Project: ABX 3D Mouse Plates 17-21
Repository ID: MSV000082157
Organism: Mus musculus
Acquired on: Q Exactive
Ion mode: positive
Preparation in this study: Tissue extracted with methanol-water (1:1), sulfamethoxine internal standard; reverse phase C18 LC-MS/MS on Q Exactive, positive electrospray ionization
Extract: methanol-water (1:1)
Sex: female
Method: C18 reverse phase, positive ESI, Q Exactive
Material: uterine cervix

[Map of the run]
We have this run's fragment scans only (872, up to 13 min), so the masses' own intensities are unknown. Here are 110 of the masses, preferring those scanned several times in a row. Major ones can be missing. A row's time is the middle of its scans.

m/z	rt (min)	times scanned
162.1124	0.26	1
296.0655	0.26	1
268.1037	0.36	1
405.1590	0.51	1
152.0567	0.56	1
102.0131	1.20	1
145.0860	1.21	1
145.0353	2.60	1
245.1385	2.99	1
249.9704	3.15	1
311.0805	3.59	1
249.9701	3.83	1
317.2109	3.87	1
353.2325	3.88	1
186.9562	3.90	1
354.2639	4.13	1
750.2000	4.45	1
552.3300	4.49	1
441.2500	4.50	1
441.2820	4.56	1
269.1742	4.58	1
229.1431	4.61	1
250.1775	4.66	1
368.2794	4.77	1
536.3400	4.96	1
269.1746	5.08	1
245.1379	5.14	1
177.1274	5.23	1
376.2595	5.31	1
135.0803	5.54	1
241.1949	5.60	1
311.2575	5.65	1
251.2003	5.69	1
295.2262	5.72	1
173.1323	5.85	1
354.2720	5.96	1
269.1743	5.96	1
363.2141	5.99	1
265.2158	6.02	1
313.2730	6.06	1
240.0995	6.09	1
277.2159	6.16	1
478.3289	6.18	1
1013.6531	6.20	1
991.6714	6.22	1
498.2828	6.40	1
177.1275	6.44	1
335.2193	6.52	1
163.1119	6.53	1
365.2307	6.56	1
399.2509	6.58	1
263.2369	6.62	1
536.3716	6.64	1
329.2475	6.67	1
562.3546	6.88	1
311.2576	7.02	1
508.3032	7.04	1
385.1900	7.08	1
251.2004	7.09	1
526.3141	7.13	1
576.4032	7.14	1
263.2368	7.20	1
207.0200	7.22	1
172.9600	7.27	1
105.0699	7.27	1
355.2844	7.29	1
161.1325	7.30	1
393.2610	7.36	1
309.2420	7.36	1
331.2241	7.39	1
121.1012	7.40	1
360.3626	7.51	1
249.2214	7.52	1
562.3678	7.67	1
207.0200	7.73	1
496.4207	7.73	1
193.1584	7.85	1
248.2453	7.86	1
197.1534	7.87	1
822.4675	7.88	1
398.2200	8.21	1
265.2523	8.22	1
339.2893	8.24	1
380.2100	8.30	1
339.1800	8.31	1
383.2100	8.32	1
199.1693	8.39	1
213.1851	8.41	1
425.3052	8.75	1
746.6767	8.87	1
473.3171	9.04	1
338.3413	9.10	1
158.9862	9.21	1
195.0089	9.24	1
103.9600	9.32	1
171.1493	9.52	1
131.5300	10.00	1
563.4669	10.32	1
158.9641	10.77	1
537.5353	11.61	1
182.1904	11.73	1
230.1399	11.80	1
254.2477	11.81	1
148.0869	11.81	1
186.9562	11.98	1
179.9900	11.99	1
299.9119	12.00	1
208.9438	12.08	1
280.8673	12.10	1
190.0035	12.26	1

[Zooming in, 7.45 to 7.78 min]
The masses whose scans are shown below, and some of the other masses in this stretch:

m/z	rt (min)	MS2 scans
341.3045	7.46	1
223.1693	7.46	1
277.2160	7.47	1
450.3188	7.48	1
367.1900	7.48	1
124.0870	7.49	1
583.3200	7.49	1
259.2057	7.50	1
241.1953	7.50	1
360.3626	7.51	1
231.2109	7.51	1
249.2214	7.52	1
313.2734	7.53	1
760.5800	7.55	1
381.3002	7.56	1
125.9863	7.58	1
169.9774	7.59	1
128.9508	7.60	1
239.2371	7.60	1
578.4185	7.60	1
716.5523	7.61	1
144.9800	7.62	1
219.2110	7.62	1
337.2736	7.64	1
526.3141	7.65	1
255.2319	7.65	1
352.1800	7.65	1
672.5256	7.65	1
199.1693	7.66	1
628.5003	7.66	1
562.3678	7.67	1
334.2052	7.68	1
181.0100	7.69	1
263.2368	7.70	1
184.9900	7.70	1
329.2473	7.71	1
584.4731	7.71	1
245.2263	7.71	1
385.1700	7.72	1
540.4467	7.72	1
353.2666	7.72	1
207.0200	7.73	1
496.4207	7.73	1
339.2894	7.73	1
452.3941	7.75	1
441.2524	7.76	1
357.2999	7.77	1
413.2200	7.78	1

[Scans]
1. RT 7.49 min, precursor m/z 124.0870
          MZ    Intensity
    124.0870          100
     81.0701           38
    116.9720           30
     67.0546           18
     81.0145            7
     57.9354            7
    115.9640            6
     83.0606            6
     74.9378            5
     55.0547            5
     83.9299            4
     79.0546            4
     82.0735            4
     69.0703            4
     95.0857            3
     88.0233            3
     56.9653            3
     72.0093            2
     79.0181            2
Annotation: Ion C6H10N3+, likely [M+H]+ of C6H9N3; structure open.

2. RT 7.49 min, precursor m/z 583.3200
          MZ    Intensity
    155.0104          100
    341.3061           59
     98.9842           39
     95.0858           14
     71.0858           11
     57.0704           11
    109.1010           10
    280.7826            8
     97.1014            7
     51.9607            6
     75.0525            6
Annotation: By mass alone: 109.1010 C8H13+, 97.1014 C7H13+, 95.0858 C7H11+, 71.0858 C5H11+, 57.0704 C4H9+. No formula scored well. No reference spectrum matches.

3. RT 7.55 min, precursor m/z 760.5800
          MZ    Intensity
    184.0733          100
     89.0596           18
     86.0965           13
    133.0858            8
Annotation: By mass alone: 133.0858 C6H13O3+, 89.0596 C4H9O2+, 86.0965 C5H12N+. Often a marker: 89.0596 (polyethylene glycol unit); isomers are possible. No formula scored well. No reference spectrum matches.

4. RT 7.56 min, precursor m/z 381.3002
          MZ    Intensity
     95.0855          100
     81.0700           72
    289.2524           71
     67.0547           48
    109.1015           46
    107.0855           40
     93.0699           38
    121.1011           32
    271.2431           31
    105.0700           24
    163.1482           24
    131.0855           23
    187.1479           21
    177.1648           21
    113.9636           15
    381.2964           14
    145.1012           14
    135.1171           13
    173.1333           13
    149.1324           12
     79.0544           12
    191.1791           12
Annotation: Ion C23H41O4+, likely [M+H]+ of C23H40O4; structure open. (p = 0.96). Likely class: Glycerolipids.
Assigned peaks: m/z 67.0547 C5H7+; m/z 79.0544 C6H7+; m/z 81.0700 C6H9+; m/z 93.0699 C7H9+; m/z 95.0855 C7H11+; m/z 105.0700 C8H9+; m/z 107.0855 C8H11+; m/z 109.1015 C8H13+; m/z 121.1011 C9H13+; m/z 131.0855 C10H11+; m/z 135.1171 C10H15+; m/z 145.1012 C11H13+; m/z 149.1324 C11H17+; m/z 163.1482 C12H19+; m/z 173.1333 C13H17+; m/z 187.1479 C14H19+; m/z 191.1791 C14H23+; m/z 271.2431 C20H31+; m/z 289.2524 C20H33O+ (C3H8O3 lost); m/z 381.2964 C23H41O4+ precursor

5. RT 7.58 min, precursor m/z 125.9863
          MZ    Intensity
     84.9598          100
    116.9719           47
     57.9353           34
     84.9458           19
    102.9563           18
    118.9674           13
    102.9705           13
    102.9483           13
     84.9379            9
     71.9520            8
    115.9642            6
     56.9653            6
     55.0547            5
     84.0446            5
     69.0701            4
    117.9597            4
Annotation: Likely inorganic or metal-containing ion. (p = 0.80)

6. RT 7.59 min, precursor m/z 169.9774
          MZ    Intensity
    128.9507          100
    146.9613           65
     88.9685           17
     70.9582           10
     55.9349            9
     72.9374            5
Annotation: Likely inorganic or metal-containing ion. (p = 0.80)

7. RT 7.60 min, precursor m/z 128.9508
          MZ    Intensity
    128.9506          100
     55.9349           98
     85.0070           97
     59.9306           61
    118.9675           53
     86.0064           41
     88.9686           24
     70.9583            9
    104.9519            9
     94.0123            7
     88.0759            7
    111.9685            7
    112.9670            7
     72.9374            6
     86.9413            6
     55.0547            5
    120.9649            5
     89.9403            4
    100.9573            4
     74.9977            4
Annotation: Likely inorganic or metal-containing ion. (p = 0.80)

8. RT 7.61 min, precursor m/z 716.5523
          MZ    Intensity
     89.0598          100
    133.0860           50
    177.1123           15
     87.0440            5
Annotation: Ion C36H78NO12+, likely [M+NH4]+ of C36H74O12; structure open. (p = 0.76). Likely class: Organooxygen compounds.
Structure candidates for C36H74O12 [M+NH4]+, most likely first: CCCCCCCCCCCCCCOCCOCCOCCOCCOCCOCCOCCOCCOCCOCCOCCO: 0.46; something else: 0.54
Assigned peaks: m/z 87.0440 C4H7O2+; m/z 89.0598 C4H9O2+; m/z 133.0860 C6H13O3+; m/z 177.1123 C8H17O4+

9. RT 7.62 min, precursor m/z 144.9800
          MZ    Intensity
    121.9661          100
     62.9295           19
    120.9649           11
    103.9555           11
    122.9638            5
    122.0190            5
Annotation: Likely inorganic or metal-containing ion. (p = 0.80)

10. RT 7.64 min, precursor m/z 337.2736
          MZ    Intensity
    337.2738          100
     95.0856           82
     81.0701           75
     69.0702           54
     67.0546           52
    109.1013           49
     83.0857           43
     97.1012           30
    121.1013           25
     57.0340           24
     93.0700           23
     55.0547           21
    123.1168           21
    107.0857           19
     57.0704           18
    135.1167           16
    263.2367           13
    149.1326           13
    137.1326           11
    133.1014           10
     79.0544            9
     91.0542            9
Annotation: Likely the lipid MG 18:2 (C21H38O4, [M+H-H2O]+). (p = 0.70).
Assigned peaks: m/z 55.0547 C4H7+; m/z 57.0340 C3H5O+; m/z 57.0704 C4H9+; m/z 67.0546 C5H7+; m/z 69.0702 C5H9+; m/z 79.0544 C6H7+; m/z 81.0701 C6H9+; m/z 83.0857 C6H11+; m/z 91.0542 C7H7+; m/z 93.0700 C7H9+; m/z 95.0856 C7H11+; m/z 97.1012 C7H13+; m/z 107.0857 C8H11+; m/z 109.1013 C8H13+; m/z 121.1013 C9H13+; m/z 123.1168 C9H15+; m/z 133.1014 C10H13+; m/z 135.1167 C10H15+; m/z 137.1326 C10H17+; m/z 149.1326 C11H17+; m/z 263.2367 C18H31O+ (C3H6O2 lost); m/z 337.2738 C21H37O3+ precursor

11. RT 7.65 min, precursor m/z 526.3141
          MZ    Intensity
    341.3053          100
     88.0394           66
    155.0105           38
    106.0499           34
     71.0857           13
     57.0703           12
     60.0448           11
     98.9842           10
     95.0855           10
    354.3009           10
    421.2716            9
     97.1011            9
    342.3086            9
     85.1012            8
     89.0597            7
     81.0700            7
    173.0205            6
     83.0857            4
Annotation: A weak lead: LPS 18:0, C24H48NO9P, [M+H]+. (p = 0.69).
Assigned peaks: m/z 57.0703 C4H9+; m/z 60.0448 C2H6NO+; m/z 71.0857 C5H11+; m/z 81.0700 C6H9+; m/z 83.0857 C6H11+; m/z 85.1012 C6H13+; m/z 88.0394 C3H6NO2+; m/z 89.0597 C4H9O2+; m/z 95.0855 C7H11+; m/z 97.1011 C7H13+; m/z 98.9842 H4O4P+; m/z 106.0499 C3H8NO3+; m/z 155.0105 C3H8O5P+; m/z 173.0205 C3H10O6P+; m/z 341.3053 C21H41O3+; m/z 354.3009 C21H40NO3+; m/z 421.2716 C21H42O6P+

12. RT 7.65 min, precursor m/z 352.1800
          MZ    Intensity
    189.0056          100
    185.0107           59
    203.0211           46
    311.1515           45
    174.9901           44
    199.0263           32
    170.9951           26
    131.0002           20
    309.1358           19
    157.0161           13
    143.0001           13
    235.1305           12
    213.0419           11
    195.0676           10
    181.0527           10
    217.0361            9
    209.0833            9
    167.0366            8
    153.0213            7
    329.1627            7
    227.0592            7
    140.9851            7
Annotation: Likely metal adduct ion. (p = 0.76)

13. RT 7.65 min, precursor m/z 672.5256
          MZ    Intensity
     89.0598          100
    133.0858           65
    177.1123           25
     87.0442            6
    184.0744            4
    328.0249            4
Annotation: Ion C34H74NO11+, likely [M+NH4]+ of C34H70O11; structure open. (p = 0.89).
Structure candidates for C34H70O11 [M+NH4]+, most likely first: CCCCCCCCCCCCCCOCCOCCOCCOCCOCCOCCOCCOCCOCCOCCO: 0.28; CCCCCCCCCCCCC(C)OCCOCCOCCOCCOCCOCCOCCOCCOCCOCCO (in silico): 0.05; something else: 0.67
Assigned peaks: m/z 87.0442 C4H7O2+; m/z 89.0598 C4H9O2+; m/z 133.0858 C6H13O3+; m/z 177.1123 C8H17O4+

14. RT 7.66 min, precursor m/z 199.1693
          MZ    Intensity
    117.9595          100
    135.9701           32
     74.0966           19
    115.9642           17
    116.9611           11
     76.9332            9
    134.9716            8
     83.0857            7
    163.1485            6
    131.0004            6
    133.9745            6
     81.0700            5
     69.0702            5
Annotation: Ion C12H23O2+, likely [M+H]+ of C12H22O2; structure open. Some main peaks are unassigned, so the spectrum may be mixed.

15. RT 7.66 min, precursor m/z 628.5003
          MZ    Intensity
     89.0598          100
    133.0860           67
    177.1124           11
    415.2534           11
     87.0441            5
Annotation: Tentatively CCCCCCCCCCCCCCOCCOCCOCCOCCOCCOCCOCCOCCOCCO or a related isomer (C32H66O10, [M+NH4]+). (p = 0.66). Likely class: Organooxygen compounds.
Assigned peaks: m/z 87.0441 C4H7O2+; m/z 89.0598 C4H9O2+; m/z 133.0860 C6H13O3+; m/z 177.1124 C8H17O4+; m/z 415.2534 C18H39O10+

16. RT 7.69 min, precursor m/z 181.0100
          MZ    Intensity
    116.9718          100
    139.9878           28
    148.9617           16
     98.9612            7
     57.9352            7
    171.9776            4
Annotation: Likely inorganic or metal-containing ion. (p = 0.80)

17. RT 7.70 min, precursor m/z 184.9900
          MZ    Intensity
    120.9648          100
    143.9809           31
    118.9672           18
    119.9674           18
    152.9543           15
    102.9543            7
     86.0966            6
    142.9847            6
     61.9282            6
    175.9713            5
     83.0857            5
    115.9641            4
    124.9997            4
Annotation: Likely inorganic or metal-containing ion. (p = 0.80)

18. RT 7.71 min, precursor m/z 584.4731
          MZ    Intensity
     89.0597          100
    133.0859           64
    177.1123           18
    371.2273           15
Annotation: Tentatively CCCCCCCCCCCCCCOCCOCCOCCOCCOCCOCCOCCOCCO or a related isomer (C30H62O9, [M+NH4]+). (p = 0.60). Likely class: Organooxygen compounds.
Assigned peaks: m/z 89.0597 C4H9O2+; m/z 133.0859 C6H13O3+; m/z 177.1123 C8H17O4+; m/z 371.2273 C16H35O9+

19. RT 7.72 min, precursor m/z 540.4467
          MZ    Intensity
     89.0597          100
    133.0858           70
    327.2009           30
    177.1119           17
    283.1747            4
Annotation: Tentatively CCCCCCCCCCCCCCOCCOCCOCCOCCOCCOCCOCCO or a related isomer (C28H58O8, [M+NH4]+). (p = 0.61).
Assigned peaks: m/z 283.1747 C12H27O7+; m/z 327.2009 C14H31O8+

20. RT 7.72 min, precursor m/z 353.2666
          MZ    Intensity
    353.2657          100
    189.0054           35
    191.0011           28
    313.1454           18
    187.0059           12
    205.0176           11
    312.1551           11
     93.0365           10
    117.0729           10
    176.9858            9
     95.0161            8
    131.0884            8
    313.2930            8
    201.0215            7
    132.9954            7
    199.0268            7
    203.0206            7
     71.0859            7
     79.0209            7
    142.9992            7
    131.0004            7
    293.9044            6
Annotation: Composition C19H38NaO4+; not identified further. This ion alone may not settle the call. Some main peaks are unassigned, so the spectrum may be mixed.

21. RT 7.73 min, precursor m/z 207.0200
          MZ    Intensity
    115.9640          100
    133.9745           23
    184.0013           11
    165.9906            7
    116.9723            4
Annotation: Likely inorganic or metal-containing ion. A better scan would help confirm this. (p = 0.78)

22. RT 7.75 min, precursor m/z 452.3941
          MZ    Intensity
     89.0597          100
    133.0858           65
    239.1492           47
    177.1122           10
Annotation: Likely CCCCCCCCCCCCCCOCCOCCOCCOCCOCCO or a close isomer (C24H50O6, [M+NH4]+). (p = 0.74). Likely class: Organooxygen compounds.
Assigned peaks: m/z 239.1492 C10H23O6+

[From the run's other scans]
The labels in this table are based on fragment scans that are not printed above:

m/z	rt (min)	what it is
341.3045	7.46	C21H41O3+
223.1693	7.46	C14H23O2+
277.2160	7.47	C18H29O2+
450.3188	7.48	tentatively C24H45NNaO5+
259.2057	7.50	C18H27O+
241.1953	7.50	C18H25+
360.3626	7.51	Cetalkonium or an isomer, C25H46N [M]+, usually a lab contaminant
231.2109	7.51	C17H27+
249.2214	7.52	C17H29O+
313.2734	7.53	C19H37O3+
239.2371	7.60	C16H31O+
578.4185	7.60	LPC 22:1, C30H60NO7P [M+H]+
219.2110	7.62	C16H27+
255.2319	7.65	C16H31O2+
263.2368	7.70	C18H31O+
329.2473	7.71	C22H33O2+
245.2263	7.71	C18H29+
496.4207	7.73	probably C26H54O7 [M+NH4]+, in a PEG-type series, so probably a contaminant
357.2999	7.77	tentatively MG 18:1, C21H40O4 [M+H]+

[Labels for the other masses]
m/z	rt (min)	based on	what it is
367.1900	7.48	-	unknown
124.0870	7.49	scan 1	probably C6H9N3 [M+H]+
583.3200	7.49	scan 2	unknown
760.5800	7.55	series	probably a PEG-type polymer or detergent, one of a series with steps of C2H4O
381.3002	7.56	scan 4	probably C23H40O4 [M+H]+
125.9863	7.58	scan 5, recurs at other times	probably an inorganic or metal-containing ion (perhaps background, or a peak's tail)
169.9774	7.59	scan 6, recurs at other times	probably an inorganic or metal-containing ion (perhaps background, or a peak's tail)
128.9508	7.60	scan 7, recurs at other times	probably an inorganic or metal-containing ion (perhaps background, or a peak's tail)
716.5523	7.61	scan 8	probably C36H74O12 [M+NH4]+, in a PEG-type series, so probably a contaminant
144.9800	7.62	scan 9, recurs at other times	probably an inorganic or metal-containing ion (perhaps background, or a peak's tail)
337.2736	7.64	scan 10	likely MG 18:2, C21H38O4 [M+H-H2O]+
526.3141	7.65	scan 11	tentatively LPS 18:0, C24H48NO9P [M+H]+
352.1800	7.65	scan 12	probably a metal adduct ion
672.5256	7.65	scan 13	probably C34H70O11 [M+NH4]+, in a PEG-type series, so probably a contaminant
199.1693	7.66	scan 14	probably C12H22O2 [M+H]+ (the spectrum may be mixed)
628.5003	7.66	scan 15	tentatively CCCCCCCCCCCCCCOCCOCCOCCOCCOCCOCCOCCOCCOCCO or an isomer, C32H66O10 [M+NH4]+, usually a lab contaminant
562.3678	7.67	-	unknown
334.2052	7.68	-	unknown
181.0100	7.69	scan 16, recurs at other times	probably an inorganic or metal-containing ion (perhaps background, or a peak's tail)
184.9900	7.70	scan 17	probably an inorganic or metal-containing ion
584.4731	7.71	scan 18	tentatively CCCCCCCCCCCCCCOCCOCCOCCOCCOCCOCCOCCOCCO or an isomer, C30H62O9 [M+NH4]+, usually a lab contaminant
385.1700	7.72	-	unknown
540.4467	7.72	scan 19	tentatively CCCCCCCCCCCCCCOCCOCCOCCOCCOCCOCCOCCO or an isomer, C28H58O8 [M+NH4]+, usually a lab contaminant
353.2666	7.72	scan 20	probably C19H38NaO4+ (the spectrum may be mixed)
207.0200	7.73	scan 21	probably an inorganic or metal-containing ion
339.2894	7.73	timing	probably [M+H-H2O]+ of the molecule that gives 357.2999 (tentatively MG 18:1)
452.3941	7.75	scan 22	likely CCCCCCCCCCCCCCOCCOCCOCCOCCOCCO or an isomer, C24H50O6 [M+NH4]+, usually a lab contaminant
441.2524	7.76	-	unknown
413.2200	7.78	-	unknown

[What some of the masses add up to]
- At 7.77 min, 2 masses probably come from one molecule, tentatively MG 18:1 (C21H40O4): 357.2999 [M+H]+ and 339.2894 [M+H-H2O]+.